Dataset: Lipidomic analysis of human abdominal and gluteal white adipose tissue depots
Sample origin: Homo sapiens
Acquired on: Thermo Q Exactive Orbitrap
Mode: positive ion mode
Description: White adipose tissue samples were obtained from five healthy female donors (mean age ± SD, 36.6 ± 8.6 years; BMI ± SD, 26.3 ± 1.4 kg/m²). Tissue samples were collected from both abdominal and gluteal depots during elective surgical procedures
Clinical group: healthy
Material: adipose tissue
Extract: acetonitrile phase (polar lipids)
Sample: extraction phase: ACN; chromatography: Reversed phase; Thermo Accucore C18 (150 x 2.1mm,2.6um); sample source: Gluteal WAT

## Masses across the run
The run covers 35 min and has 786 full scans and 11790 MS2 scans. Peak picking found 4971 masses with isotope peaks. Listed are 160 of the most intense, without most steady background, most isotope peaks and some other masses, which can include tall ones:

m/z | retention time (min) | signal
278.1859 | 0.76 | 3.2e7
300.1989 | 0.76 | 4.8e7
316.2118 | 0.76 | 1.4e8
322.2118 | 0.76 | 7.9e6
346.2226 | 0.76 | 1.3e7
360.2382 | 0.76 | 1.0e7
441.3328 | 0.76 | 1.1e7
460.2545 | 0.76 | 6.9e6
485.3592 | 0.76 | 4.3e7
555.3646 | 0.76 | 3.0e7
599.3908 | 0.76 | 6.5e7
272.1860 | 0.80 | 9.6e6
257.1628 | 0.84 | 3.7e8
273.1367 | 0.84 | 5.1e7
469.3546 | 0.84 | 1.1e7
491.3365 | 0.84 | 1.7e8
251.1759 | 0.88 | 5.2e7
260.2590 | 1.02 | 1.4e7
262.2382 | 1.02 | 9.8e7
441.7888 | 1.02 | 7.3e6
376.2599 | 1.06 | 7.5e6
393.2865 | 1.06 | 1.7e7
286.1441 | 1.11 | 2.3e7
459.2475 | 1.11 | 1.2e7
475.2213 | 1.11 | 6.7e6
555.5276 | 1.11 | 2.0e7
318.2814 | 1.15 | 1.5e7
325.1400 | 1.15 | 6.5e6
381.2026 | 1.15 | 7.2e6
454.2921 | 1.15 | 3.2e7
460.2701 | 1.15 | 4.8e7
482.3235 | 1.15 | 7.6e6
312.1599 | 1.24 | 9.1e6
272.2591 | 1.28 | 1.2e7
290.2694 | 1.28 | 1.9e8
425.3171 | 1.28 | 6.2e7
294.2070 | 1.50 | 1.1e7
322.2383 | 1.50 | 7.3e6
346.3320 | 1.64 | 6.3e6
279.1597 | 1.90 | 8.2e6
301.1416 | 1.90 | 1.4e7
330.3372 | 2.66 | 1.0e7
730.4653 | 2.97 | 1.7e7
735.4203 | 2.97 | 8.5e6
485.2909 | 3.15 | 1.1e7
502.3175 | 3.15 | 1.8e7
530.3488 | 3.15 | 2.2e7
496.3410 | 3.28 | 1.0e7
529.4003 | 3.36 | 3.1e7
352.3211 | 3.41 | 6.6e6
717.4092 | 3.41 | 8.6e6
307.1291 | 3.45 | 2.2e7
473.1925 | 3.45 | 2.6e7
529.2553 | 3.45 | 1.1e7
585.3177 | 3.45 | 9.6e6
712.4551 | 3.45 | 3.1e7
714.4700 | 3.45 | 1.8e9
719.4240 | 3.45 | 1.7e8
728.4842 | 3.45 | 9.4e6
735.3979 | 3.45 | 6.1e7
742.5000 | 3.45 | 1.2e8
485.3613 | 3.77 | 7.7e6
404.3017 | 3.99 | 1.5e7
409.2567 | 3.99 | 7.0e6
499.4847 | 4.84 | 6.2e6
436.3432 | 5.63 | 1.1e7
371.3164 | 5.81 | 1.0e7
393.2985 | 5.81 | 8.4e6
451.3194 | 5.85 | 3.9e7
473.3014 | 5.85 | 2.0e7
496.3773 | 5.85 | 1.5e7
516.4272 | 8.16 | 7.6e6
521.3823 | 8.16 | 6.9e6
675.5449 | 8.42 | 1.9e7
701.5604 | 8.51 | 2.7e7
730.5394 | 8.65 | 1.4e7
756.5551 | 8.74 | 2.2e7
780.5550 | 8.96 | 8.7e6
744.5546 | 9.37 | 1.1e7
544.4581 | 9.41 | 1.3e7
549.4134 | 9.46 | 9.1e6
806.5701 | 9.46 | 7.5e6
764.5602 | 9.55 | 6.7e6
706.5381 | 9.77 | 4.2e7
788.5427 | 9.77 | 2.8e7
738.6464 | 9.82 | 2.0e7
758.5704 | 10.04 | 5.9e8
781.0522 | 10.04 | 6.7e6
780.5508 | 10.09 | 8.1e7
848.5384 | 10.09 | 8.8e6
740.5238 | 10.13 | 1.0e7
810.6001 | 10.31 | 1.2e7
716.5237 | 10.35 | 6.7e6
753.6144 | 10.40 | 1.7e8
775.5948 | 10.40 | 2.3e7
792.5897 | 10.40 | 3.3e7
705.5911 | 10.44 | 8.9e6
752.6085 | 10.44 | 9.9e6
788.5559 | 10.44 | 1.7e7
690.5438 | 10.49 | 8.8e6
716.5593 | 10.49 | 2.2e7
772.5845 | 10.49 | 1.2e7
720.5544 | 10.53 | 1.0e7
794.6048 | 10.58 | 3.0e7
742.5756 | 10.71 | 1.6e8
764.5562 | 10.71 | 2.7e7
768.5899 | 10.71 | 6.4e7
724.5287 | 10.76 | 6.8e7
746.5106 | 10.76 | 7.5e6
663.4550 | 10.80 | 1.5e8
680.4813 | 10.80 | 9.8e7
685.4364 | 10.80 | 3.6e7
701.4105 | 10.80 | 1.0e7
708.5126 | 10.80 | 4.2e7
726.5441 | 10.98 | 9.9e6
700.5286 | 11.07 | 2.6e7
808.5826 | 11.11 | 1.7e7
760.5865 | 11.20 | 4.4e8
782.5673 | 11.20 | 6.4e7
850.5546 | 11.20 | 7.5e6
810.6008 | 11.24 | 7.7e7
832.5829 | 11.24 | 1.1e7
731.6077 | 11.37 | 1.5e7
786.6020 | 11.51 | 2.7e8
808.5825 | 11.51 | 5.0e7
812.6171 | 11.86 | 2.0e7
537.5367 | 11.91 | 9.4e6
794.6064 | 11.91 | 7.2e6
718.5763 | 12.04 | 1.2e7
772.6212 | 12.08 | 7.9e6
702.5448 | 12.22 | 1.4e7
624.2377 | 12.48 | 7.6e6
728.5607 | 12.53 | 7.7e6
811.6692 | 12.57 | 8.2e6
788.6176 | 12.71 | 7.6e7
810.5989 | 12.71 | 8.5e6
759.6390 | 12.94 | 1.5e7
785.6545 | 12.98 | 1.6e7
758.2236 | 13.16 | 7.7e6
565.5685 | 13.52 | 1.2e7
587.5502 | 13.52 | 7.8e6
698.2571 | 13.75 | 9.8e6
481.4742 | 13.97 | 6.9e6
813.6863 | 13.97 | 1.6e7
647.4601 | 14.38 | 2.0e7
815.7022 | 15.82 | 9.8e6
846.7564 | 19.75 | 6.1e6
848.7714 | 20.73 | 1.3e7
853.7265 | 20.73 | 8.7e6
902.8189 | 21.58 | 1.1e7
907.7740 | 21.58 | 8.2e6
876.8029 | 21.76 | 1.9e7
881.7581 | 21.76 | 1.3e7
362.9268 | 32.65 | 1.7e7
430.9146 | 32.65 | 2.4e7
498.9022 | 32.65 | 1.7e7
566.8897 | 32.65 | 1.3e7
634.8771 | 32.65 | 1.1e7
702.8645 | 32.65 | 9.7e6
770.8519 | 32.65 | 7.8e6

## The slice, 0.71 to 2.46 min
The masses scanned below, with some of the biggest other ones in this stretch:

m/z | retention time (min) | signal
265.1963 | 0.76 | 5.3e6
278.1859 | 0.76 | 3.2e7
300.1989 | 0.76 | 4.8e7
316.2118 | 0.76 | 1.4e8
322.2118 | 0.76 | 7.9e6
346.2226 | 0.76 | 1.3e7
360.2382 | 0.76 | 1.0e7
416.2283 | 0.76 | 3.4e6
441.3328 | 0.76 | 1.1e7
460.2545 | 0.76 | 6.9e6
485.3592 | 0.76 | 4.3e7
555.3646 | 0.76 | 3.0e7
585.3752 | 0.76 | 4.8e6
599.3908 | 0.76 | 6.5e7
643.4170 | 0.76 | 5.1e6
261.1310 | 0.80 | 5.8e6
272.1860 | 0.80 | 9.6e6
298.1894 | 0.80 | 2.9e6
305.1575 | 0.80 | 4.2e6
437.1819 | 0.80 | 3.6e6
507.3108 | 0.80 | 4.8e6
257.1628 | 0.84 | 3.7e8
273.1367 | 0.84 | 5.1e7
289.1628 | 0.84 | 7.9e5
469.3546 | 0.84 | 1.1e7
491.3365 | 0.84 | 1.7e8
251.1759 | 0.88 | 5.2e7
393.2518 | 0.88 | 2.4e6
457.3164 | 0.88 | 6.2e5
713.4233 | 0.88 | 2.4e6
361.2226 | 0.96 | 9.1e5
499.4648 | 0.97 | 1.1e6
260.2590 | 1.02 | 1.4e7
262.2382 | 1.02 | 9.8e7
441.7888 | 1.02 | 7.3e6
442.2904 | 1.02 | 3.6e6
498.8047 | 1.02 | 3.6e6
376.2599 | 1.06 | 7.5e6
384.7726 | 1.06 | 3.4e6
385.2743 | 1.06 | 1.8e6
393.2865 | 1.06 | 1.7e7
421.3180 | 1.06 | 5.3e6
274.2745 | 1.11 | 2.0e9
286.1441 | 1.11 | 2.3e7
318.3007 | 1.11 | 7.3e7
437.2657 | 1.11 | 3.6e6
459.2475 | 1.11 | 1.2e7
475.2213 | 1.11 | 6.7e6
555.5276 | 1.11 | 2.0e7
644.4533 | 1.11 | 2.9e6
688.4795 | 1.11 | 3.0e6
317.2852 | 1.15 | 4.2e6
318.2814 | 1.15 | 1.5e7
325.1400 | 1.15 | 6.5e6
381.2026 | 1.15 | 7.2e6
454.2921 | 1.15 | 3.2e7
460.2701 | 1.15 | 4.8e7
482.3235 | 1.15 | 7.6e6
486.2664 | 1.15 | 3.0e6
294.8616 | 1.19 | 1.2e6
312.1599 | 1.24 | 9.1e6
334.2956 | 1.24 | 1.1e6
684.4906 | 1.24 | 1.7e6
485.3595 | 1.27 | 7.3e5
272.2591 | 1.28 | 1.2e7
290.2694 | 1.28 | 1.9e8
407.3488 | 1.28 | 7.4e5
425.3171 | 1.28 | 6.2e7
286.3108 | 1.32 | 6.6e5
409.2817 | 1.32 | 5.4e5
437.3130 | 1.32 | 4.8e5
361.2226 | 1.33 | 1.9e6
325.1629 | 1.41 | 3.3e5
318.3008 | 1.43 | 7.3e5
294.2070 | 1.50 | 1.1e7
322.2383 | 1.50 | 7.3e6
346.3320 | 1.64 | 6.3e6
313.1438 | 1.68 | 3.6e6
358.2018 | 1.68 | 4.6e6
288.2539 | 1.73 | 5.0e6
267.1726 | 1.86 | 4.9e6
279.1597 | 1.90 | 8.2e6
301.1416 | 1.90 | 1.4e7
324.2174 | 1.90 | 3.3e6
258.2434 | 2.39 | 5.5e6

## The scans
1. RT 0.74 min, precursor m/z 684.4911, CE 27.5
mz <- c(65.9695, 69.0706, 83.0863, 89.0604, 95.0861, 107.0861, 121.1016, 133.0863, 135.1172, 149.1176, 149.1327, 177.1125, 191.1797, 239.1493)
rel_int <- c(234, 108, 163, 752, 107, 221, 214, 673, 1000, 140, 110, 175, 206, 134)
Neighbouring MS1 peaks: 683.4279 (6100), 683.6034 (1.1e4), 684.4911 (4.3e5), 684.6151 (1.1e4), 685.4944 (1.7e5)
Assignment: Ion formula probably C34H70NO12+.
Annotated peaks: m/z 239.1493 C10H23O6+; m/z 191.1797 C14H23+; m/z 177.1125 C8H17O4+; m/z 149.1327 C11H17+; m/z 149.1176 C7H17O3+; m/z 135.1172 C10H15+; m/z 133.0863 C6H13O3+; m/z 121.1016 C9H13+; m/z 107.0861 C8H11+; m/z 95.0861 C7H11+; m/z 89.0604 C4H9O2+; m/z 83.0863 C6H11+; m/z 69.0706 C5H9+
Structure candidates for C34H66O12 [M+NH4]+, most likely first: CC(C)CC(C)(C#CC(C)(CC(C)C)OCCOCCOCCOCCOCCO)OCCOCCOCCOCCOCCO: 0.35; something else: 0.65

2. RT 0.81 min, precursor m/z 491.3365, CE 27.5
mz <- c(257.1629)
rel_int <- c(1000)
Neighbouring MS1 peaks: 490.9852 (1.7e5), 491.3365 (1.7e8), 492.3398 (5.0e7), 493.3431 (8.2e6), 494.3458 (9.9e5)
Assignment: Ion formula probably C28H44N4NaO2+.
Annotated peaks: m/z 257.1629 C14H22N2NaO+

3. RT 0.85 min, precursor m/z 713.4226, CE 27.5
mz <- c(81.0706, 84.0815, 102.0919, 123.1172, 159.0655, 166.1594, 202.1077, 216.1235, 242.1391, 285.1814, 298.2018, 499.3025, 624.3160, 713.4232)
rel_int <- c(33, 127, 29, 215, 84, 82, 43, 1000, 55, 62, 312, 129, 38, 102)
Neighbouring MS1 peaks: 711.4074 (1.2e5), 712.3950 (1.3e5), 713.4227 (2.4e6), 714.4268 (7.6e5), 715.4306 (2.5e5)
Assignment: Ion formula probably C36H61N2O12+.
Annotated peaks: m/z 713.4232 C36H61N2O12+ precursor; m/z 499.3025 C25H43N2O8+; m/z 298.2018 C16H28NO4+; m/z 285.1814 C14H25N2O4+; m/z 242.1391 C12H20NO4+; m/z 216.1235 C10H18NO4+; m/z 202.1077 C9H16NO4+; m/z 166.1594 C11H20N+; m/z 159.0655 C7H11O4+; m/z 123.1172 C9H15+; m/z 84.0815 C5H10N+

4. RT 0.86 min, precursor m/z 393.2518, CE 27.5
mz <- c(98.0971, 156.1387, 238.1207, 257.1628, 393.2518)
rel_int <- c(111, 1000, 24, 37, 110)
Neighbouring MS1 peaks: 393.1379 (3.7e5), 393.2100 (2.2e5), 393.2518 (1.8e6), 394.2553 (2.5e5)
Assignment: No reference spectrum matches. Candidate ion formulas, none certain: C18H38N2O5P+, score 0.15. By mass alone: 156.1387 C9H18NO+, 98.0971 C6H12N+.

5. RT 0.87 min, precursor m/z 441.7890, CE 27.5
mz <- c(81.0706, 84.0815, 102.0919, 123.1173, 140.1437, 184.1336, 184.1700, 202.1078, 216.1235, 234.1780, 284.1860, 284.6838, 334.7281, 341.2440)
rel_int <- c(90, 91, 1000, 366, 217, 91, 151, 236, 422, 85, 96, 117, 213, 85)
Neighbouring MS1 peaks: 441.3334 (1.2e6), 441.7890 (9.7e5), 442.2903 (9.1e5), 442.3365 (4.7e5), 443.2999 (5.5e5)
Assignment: Reads as multiply charged ion. Another ion of the same compound would help confirm this. The spectrum may be mixed.

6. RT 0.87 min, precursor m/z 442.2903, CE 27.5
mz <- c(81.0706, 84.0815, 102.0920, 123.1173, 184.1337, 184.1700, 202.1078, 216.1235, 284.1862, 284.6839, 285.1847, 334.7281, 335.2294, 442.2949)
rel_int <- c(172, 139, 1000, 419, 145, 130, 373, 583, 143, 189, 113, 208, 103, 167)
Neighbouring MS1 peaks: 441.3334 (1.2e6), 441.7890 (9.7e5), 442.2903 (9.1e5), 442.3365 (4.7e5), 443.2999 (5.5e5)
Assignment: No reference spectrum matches. Formula: undetermined. By mass alone: 123.1173 C9H15+, 102.0920 C5H12NO+, 84.0815 C5H10N+, 81.0706 C6H9+.

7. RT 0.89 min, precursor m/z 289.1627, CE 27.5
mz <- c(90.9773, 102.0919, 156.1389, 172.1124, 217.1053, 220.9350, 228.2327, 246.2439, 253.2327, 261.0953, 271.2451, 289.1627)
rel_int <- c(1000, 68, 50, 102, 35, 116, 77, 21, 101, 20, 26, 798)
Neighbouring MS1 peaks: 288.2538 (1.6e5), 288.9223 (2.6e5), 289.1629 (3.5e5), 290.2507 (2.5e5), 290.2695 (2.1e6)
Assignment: Ion formula probably C12H26NaO6+. Another ion of the same compound would help confirm this. Some main peaks are unassigned, so the spectrum may be mixed. The spectrum may be mixed.

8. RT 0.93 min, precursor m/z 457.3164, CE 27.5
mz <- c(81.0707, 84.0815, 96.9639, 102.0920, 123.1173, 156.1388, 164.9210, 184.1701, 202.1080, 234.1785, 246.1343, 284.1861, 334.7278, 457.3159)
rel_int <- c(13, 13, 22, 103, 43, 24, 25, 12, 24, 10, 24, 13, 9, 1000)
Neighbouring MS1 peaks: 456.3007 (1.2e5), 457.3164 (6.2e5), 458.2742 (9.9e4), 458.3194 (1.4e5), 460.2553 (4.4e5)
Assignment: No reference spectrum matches. Formula: undetermined. By mass alone: 156.1388 C9H18NO+, 123.1173 C9H15+, 102.0920 C5H12NO+, 84.0815 C5H10N+, 81.0707 C6H9+.

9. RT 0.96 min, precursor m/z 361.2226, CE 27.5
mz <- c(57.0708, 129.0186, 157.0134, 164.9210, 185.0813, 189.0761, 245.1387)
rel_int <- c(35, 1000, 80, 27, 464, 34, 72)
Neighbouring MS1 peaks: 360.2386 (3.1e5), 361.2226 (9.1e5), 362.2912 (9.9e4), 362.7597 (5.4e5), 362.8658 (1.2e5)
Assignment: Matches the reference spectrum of Tributyl citrate. Formula C18H32O7, ion [M+H]+, structure CCCCOC(=O)CC(O)(CC(=O)OCCCC)C(=O)OCCCC. No standard was run, so an isomer is possible. Class: Organic acids and derivatives > Carboxylic acids and derivatives.
Annotated peaks: m/z 185.0813 C9H13O4+; m/z 157.0134 C6H5O5+; m/z 129.0186 C5H5O4+; m/z 57.0708 C4H9+ (piece *CCCC)

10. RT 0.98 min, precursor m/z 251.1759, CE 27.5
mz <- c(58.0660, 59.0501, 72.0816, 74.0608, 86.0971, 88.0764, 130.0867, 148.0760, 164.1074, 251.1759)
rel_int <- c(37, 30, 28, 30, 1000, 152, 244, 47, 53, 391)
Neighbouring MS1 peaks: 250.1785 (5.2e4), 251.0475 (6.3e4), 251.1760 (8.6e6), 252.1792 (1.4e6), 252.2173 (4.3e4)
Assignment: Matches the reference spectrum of Lidocaine-N-Oxide. Formula C14H22N2O2, ion [M+H]+, structure CC[N+]([O-])(CC)CC(=O)Nc1c(C)cccc1C.
Annotated peaks: m/z 251.1759 C14H23N2O2+ precursor; m/z 164.1074 C10H14NO+ (piece *CC(=O)Nc1c(C)cccc1C); m/z 148.0760 C9H10NO+ (piece *C(=O)Nc1c(C)cccc1C); m/z 130.0867 C6H12NO2+ (piece *C(=O)C[N+]([O-])(CC)CC); m/z 88.0764 C4H10NO+ (piece *[N+]([O-])(CC)CC); m/z 86.0971 C5H12N+; m/z 74.0608 C3H8NO+; m/z 72.0816 C4H10N+; m/z 58.0660 C3H8N+

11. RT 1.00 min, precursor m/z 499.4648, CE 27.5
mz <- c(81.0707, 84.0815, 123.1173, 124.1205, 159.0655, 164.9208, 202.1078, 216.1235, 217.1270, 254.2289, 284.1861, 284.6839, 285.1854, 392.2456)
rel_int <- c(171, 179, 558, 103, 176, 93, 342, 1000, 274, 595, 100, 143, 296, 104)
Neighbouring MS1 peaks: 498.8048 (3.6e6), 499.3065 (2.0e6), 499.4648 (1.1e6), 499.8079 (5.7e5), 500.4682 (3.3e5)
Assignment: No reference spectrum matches. Formula: undetermined. By mass alone: 159.0655 C7H11O4+, 123.1173 C9H15+, 84.0815 C5H10N+, 81.0707 C6H9+. The spectrum may be mixed.

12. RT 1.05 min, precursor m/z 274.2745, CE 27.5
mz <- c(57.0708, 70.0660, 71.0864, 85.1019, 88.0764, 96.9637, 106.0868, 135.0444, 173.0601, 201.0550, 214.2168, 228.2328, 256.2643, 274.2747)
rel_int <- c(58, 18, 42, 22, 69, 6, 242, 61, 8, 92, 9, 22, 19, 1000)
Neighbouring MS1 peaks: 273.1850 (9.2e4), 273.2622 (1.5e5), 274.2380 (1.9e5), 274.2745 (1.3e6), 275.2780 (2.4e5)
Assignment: Ion formula C16H36NO2+; adduct and structure open.
Annotated peaks: m/z 274.2747 C16H36NO2+ precursor; m/z 256.2643 C16H34NO+; m/z 228.2328 C14H30NO+; m/z 106.0868 C4H12NO2+; m/z 88.0764 C4H10NO+; m/z 85.1019 C6H13+; m/z 71.0864 C5H11+; m/z 70.0660 C4H8N+; m/z 57.0708 C4H9+

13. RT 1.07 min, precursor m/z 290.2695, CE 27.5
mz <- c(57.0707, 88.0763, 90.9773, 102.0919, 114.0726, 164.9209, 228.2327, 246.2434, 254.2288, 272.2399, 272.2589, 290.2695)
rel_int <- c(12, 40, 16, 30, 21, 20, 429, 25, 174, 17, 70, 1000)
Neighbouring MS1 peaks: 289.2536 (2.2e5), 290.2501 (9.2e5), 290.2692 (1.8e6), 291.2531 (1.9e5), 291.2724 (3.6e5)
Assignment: Ion formula C16H36NO3+; adduct and structure open.
Annotated peaks: m/z 290.2695 C16H36NO3+ precursor; m/z 272.2589 C16H34NO2+; m/z 246.2434 C14H32NO2+; m/z 228.2327 C14H30NO+; m/z 102.0919 C5H12NO+; m/z 88.0763 C4H10NO+
Structure candidates for C16H35NO3 [M+H]+, most likely first: 2-[decyl-[2-(2-hydroxyethoxy)ethyl]amino]ethanol, CCCCCCCCCCN(CCO)CCOCCO: 0.18; something else: 0.82

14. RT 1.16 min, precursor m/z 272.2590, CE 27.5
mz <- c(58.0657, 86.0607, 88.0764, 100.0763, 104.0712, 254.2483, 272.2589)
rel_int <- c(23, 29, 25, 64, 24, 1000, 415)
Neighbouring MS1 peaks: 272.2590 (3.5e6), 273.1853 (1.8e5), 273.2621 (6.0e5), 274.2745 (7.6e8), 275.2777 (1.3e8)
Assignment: Likely formula C16H33NO2 ([M+H]+, ion C16H34NO2+).
Annotated peaks: m/z 272.2589 C16H34NO2+ precursor; m/z 254.2483 C16H32NO+; m/z 100.0763 C5H10NO+
Structure candidates for C16H33NO2 [M+H]+, most likely first: CCCCCCCCCCCCN1CCOC(O)C1 (in silico): 0.11; something else: 0.89

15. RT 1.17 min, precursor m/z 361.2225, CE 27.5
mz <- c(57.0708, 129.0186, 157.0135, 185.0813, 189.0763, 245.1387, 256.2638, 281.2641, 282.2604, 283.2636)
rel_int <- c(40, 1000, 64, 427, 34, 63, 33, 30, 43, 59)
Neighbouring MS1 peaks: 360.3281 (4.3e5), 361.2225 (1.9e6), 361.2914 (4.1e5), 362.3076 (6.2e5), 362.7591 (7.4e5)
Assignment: Level 2: Tributyl citrate | C18H32O7 | [M+H]+ | CCCCOC(=O)CC(O)(CC(=O)OCCCC)C(=O)OCCCC. Belongs to Carboxylic acids and derivatives.
Annotated peaks: m/z 185.0813 C9H13O4+; m/z 157.0135 C6H5O5+; m/z 129.0186 C5H5O4+; m/z 57.0708 C4H9+ (piece *CCCC)

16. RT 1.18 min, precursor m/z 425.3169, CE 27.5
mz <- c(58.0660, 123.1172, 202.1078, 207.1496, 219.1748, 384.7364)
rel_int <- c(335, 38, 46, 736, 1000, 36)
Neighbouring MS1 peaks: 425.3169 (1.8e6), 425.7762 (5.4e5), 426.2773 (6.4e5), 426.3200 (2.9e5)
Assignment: Ion formula C27H41N2O2+; adduct and structure open.
Annotated peaks: m/z 219.1748 C15H23O+; m/z 207.1496 C12H19N2O+; m/z 58.0660 C3H8N+
Structure candidates for C27H40N2O2 [M+H]+, most likely first: CCN(CC(=O)Nc1c(C)cccc1C)Cc1cc(C(C)(C)C)c(O)c(C(C)(C)C)c1 (in silico): 0.12; something else: 0.88

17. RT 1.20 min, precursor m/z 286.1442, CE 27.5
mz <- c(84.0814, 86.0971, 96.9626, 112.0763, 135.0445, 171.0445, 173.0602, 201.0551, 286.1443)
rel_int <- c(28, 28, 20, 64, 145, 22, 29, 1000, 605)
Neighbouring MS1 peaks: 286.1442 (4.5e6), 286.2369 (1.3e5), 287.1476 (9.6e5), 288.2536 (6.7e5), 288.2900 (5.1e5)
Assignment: [M+H]+ of Piperine (C17H19NO3); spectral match. C(=CC=Cc1ccc2c(c1)OCO2)C(=O)N1CCCCC1. Compound class: Alkaloids and derivatives.
Annotated peaks: m/z 286.1443 C17H20NO3+ precursor; m/z 201.0551 C12H9O3+ (piece *C(=O)C=CC=Cc1ccc2c(c1)OCO2); m/z 173.0602 C11H9O2+ (piece *C=CC=Cc1ccc2c(c1)OCO2); m/z 171.0445 C11H7O2+; m/z 135.0445 C8H7O2+; m/z 112.0763 C6H10NO+ (piece *C(=O)N1CCCCC1); m/z 86.0971 C5H12N+ (piece *N1CCCCC1); m/z 84.0814 C5H10N+ tetrahydropyridinium (piperidine type)

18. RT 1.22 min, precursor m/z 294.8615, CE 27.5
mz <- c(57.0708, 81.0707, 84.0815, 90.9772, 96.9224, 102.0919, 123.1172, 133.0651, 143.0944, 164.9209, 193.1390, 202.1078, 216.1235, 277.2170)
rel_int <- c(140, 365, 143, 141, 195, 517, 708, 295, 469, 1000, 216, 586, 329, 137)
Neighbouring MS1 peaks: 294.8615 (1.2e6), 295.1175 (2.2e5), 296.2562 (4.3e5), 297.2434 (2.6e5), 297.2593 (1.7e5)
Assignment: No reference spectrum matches. Formula: undetermined. By mass alone: 84.0815 C5H10N+, 81.0707 C6H9+.

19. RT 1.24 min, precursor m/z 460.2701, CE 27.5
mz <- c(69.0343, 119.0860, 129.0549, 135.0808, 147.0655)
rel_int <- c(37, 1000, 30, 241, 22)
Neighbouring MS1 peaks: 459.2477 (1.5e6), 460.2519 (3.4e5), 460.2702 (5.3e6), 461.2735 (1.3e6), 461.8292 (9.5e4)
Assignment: Formula only (level 4): ion C26H38NO6+; adduct uncertain.
Annotated peaks: m/z 135.0808 C9H11O+; m/z 119.0860 C9H11+

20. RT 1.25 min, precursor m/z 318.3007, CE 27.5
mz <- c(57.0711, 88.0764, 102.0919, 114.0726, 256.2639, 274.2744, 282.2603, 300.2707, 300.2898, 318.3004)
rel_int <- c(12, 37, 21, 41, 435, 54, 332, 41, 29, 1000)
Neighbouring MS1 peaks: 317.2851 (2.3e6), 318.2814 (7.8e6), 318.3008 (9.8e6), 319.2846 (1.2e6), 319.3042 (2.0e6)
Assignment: Ion formula C18H40NO3+; adduct and structure open.
Annotated peaks: m/z 318.3004 C18H40NO3+ precursor; m/z 300.2898 C18H38NO2+; m/z 274.2744 C16H36NO2+; m/z 256.2639 C16H34NO+; m/z 102.0919 C5H12NO+; m/z 88.0764 C4H10NO+

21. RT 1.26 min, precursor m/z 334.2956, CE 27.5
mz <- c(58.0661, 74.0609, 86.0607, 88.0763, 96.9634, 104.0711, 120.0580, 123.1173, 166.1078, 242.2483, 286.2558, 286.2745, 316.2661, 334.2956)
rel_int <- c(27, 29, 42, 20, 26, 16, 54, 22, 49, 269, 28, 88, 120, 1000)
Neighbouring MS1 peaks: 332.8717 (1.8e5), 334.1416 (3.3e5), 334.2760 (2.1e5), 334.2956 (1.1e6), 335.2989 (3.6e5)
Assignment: Likely formula C18H39NO4 ([M+H]+, ion C18H40NO4+).
Annotated peaks: m/z 334.2956 C18H40NO4+ precursor; m/z 286.2745 C17H36NO2+; m/z 242.2483 C15H32NO+; m/z 166.1078 C6H16NO4+; m/z 123.1173 C9H15+; m/z 104.0711 C4H10NO2+; m/z 88.0763 C4H10NO+; m/z 86.0607 C4H8NO+; m/z 74.0609 C3H8NO+; m/z 58.0661 C3H8N+
Structure candidates for C18H39NO4 [M+H]+, most likely first: CCCCCCCCCCCC[N+]([O-])(CCO)CCOCCO (in silico): 0.12; 3-[2,3-dihydroxypropyl(dodecyl)amino]propane-1,2-diol, CCCCCCCCCCCCN(CC(O)CO)CC(O)CO: 0.11; something else: 0.77

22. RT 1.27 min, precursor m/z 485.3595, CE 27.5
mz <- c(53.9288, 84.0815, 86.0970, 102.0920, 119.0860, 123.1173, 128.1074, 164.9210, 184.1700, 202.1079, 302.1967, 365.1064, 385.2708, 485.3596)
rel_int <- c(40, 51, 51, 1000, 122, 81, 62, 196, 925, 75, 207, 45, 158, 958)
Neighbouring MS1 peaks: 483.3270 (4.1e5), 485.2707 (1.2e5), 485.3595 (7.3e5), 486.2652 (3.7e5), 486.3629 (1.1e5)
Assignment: Likely formula C26H48N2O6 ([M+H]+, ion C26H49N2O6+).
Annotated peaks: m/z 485.3596 C26H49N2O6+ precursor; m/z 385.2708 C20H37N2O5+; m/z 302.1967 C15H28NO5+; m/z 202.1079 C9H16NO4+; m/z 184.1700 C11H22NO+; m/z 128.1074 C7H14NO+; m/z 123.1173 C9H15+; m/z 119.0860 C9H11+; m/z 102.0920 C5H12NO+; m/z 86.0970 C5H12N+; m/z 84.0815 C5H10N+
Structure candidates for C26H48N2O6 [M+H]+, most likely first: CC1(C)CC(OC(=O)CCC(=O)OC2CC(C)(C)N(CCO)C(C)(C)C2)CC(C)(C)N1CCO: 0.49; CCON1C(C)(C)CC(OC(=O)CCC(=O)OC2CC(C)(C)N(OCC)C(C)(C)C2)CC1(C)C: 0.05; something else: 0.46

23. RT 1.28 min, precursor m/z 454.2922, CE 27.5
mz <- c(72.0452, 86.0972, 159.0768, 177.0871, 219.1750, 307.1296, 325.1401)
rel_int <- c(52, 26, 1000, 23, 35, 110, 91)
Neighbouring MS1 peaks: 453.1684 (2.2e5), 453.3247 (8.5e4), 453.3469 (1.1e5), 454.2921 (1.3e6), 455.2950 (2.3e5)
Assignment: Likely formula C23H36N2O6 ([M+NH4]+, ion C23H40N3O6+). Class: Carboxylic acids and derivatives.
Annotated peaks: m/z 325.1401 C15H21N2O6+; m/z 159.0768 C6H11N2O3+; m/z 72.0452 C3H6NO+
Structure candidates for C23H36N2O6 [M+NH4]+, most likely first: CC(C)(C)c1cc(CCC(=O)OCCNC(=O)C(=O)NCCO)cc(C(C)(C)C)c1O (in silico): 0.23; something else: 0.77

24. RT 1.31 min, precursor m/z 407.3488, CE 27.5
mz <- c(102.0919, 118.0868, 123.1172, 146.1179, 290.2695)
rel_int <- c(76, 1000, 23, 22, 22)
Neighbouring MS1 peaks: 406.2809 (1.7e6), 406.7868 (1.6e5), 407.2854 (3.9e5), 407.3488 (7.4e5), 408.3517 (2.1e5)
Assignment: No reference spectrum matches. Candidate ion formulas, none certain: C21H47N2O5+, score 0.50. By mass alone: 118.0868 C5H12NO2+, 102.0919 C5H12NO+.

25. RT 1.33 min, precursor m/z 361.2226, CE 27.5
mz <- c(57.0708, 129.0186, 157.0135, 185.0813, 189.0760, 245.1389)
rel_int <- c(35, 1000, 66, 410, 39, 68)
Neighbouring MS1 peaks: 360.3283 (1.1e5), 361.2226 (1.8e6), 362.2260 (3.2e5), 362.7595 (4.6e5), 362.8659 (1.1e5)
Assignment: [M+H]+ of Tributyl citrate (C18H32O7); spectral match. CCCCOC(=O)CC(O)(CC(=O)OCCCC)C(=O)OCCCC.
Annotated peaks: m/z 185.0813 C9H13O4+; m/z 157.0135 C6H5O5+; m/z 129.0186 C5H5O4+; m/z 57.0708 C4H9+ (piece *CCCC)

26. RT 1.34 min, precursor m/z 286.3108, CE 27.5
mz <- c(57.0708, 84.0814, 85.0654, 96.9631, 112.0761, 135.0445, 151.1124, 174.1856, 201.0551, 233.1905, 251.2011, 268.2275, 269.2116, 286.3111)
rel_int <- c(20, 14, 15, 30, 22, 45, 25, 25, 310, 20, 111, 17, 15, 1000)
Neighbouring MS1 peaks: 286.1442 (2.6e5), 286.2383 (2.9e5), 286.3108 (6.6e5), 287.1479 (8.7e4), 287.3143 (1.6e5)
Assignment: Ion formula probably C18H40NO+. This spectrum alone may not be enough to confirm it.

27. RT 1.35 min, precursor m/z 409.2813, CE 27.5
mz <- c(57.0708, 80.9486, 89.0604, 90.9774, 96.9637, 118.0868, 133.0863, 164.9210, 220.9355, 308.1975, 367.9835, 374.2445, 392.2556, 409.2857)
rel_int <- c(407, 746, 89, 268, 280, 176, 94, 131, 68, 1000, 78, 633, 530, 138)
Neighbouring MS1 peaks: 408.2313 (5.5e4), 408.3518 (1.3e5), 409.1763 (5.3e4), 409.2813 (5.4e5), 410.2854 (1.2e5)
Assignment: Ion formula probably C21H37N4O4+. Another ion of the same compound would help confirm this.
Annotated peaks: m/z 409.2857 C21H37N4O4+ precursor; m/z 392.2556 C21H34N3O4+; m/z 374.2445 C21H32N3O3+; m/z 308.1975 C16H26N3O3+; m/z 118.0868 C5H12NO2+; m/z 57.0708 C4H9+

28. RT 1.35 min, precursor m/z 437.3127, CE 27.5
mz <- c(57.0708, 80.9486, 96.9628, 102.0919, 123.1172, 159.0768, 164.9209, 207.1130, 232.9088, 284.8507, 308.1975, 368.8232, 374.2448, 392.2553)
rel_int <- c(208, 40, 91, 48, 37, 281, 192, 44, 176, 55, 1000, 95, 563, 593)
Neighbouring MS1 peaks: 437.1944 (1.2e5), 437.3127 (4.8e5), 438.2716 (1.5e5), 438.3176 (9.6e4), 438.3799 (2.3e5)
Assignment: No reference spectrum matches. Candidate ion formulas, none certain: C23H41N4O4+, score 0.30. Precursor loses C2H7N to 392.2553. By mass alone: 159.0768 C6H11N2O3+.

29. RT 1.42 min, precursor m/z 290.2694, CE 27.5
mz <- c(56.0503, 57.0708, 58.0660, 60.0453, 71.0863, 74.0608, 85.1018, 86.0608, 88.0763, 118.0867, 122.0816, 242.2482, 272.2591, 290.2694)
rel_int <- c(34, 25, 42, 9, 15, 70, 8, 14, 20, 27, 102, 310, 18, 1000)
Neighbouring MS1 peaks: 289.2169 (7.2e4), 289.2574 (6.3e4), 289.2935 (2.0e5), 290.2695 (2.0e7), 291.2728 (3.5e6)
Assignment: Likely formula C16H35NO3 ([M+H]+, ion C16H36NO3+). Class: Organonitrogen compounds.
Annotated peaks: m/z 290.2694 C16H36NO3+ precursor; m/z 272.2591 C16H34NO2+; m/z 242.2482 C15H32NO+; m/z 122.0816 C4H12NO3+; m/z 118.0867 C5H12NO2+; m/z 88.0763 C4H10NO+; m/z 86.0608 C4H8NO+; m/z 74.0608 C3H8NO+; m/z 71.0863 C5H11+; m/z 58.0660 C3H8N+; m/z 57.0708 C4H9+; m/z 56.0503 C3H6N+
Structure candidates for C16H35NO3 [M+H]+, most likely first: N,N-bis(2-hydroxyethyl)dodecan-1-amine oxide, CCCCCCCCCCCC[N+]([O-])(CCO)CCO: 0.49; something else: 0.51

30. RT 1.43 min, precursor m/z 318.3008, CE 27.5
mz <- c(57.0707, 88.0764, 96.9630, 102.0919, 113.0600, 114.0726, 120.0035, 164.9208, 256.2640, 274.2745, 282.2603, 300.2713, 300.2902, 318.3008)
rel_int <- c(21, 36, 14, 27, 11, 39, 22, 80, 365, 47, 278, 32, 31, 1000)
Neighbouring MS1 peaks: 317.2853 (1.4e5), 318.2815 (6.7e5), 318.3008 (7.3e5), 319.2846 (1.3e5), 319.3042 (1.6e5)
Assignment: Ion formula C18H40NO3+; adduct and structure open.
Annotated peaks: m/z 318.3008 C18H40NO3+ precursor; m/z 300.2902 C18H38NO2+; m/z 274.2745 C16H36NO2+; m/z 256.2640 C16H34NO+; m/z 102.0919 C5H12NO+; m/z 88.0764 C4H10NO+; m/z 57.0707 C4H9+

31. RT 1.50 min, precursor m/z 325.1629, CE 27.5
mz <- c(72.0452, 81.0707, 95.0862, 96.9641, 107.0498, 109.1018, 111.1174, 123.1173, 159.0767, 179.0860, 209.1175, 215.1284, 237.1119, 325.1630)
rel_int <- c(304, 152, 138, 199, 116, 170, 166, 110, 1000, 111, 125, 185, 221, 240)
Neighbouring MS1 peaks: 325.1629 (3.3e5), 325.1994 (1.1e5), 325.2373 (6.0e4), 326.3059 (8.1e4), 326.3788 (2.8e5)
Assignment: Ion formula C15H26NaO6+; adduct and structure open.

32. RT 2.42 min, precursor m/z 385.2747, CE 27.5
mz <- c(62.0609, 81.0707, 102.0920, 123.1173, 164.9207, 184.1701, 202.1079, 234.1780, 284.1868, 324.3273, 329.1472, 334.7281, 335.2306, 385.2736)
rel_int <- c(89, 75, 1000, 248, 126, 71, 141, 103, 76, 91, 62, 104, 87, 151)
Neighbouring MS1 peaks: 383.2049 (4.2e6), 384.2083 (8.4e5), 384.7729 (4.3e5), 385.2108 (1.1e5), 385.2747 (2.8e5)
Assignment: Ion formula probably C25H37O3+. This spectrum alone may not be enough to confirm it. Some main peaks are unassigned, so the spectrum may be mixed.

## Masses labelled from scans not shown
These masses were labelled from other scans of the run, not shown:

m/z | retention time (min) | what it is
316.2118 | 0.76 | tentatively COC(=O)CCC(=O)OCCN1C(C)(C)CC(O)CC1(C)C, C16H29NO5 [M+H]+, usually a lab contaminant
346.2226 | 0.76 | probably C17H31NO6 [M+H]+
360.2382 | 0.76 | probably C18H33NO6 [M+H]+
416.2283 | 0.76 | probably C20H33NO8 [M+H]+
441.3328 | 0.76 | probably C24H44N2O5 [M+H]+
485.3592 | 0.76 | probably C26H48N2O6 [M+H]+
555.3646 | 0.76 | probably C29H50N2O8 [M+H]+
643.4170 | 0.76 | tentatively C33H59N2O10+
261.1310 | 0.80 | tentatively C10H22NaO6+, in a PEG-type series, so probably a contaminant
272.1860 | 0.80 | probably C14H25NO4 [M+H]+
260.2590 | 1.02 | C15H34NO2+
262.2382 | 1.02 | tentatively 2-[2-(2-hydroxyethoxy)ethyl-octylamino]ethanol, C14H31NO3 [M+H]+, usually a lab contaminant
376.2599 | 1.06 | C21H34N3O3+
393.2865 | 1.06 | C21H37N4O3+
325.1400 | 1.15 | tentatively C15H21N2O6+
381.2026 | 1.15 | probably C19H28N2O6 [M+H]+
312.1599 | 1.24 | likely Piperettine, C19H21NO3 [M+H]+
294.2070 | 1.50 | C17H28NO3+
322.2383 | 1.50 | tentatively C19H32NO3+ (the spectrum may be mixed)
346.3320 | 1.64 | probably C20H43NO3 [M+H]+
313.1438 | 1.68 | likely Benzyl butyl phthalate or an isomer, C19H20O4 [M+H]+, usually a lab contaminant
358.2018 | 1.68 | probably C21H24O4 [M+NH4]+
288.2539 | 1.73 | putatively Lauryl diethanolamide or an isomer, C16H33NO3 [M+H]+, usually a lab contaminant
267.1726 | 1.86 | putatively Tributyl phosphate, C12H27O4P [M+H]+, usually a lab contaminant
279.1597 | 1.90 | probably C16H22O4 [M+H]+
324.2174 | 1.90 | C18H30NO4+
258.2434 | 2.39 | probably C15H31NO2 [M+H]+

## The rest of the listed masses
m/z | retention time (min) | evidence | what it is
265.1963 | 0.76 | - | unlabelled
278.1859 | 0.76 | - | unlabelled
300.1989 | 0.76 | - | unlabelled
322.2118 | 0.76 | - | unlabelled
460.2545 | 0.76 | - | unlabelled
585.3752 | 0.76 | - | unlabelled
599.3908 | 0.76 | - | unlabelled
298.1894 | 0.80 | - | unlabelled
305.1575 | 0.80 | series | likely an ethoxylated polymer, one of a series with steps of C2H4O
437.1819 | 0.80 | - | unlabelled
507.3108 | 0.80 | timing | probably [M+K]+ of the molecule that gives 491.3365 (tentatively C28H44N4O2)
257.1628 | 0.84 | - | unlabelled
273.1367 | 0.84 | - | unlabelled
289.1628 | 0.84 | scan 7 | tentatively C12H26NaO6+ (the spectrum may be mixed)
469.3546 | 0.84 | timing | probably [M+H]+ of the molecule that gives 491.3365 (tentatively C28H44N4O2)
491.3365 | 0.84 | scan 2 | tentatively C28H44N4NaO2+, which with 469.3546 and 507.3108 fits [M+Na]+ of C28H44N4O2
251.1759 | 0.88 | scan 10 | putatively Lidocaine-N-Oxide, C14H22N2O2 [M+H]+
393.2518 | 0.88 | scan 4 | unlabelled
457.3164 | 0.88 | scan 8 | unlabelled
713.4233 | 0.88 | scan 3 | tentatively C36H61N2O12+
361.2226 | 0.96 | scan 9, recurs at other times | putatively Tributyl citrate, C18H32O7 [M+H]+, usually a lab contaminant (perhaps background, or a peak's tail)
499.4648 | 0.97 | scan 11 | unlabelled
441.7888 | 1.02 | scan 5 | probably a multiply charged ion
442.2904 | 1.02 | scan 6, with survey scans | probably an isotope peak of 441.7888
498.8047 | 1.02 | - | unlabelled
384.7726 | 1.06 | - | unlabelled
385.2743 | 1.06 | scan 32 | tentatively C25H37O3+ (the spectrum may be mixed)
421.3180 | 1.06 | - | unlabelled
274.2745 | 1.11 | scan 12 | C16H36NO2+
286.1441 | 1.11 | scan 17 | putatively Piperine, C17H19NO3 [M+H]+
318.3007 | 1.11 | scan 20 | C18H40NO3+
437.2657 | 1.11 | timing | probably [M+H]+ of the molecule that gives 454.2921 (C23H36N2O6)
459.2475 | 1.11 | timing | probably [M+Na]+ of the molecule that gives 454.2921 (C23H36N2O6)
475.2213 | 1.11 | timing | probably [M+K]+ of the molecule that gives 454.2921 (C23H36N2O6)
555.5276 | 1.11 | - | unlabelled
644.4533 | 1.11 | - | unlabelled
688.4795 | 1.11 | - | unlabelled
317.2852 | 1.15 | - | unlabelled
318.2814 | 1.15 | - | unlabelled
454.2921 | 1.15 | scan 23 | probably C23H36N2O6 [M+NH4]+
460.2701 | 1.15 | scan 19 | C26H38NO6+
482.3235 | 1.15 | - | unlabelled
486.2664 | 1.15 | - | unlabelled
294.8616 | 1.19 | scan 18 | unlabelled
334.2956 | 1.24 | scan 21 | probably C18H39NO4 [M+H]+
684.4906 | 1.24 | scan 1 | tentatively C34H70NO12+
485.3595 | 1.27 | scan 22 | probably C26H48N2O6 [M+H]+
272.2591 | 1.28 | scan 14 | probably C16H33NO2 [M+H]+
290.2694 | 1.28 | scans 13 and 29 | probably C16H35NO3 [M+H]+
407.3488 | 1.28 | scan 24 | unlabelled
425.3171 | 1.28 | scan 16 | C27H41N2O2+
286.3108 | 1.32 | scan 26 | tentatively C18H40NO+
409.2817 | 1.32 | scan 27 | tentatively C21H37N4O4+
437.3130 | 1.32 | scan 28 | unlabelled
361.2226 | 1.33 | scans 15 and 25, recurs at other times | putatively Tributyl citrate, C18H32O7 [M+H]+, usually a lab contaminant (perhaps background, or a peak's tail)
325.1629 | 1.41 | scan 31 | probably C15H26NaO6+
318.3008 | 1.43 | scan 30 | C18H40NO3+
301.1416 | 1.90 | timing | probably [M+Na]+ of the molecule that gives 279.1597 (C16H22O4)

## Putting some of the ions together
- At 0.84 min, 3 masses probably come from one molecule, C28H44N4O2: 491.3365 [M+Na]+, 469.3546 [M+H]+ and 507.3108 [M+K]+.
- At 1.15 min, 4 masses probably come from one molecule, C23H36N2O6: 454.2921 [M+NH4]+, 437.2657 [M+H]+, 459.2475 [M+Na]+ and 475.2213 [M+K]+.
- At 1.90 min, 2 masses probably come from one molecule, C16H22O4: 279.1597 [M+H]+ and 301.1416 [M+Na]+.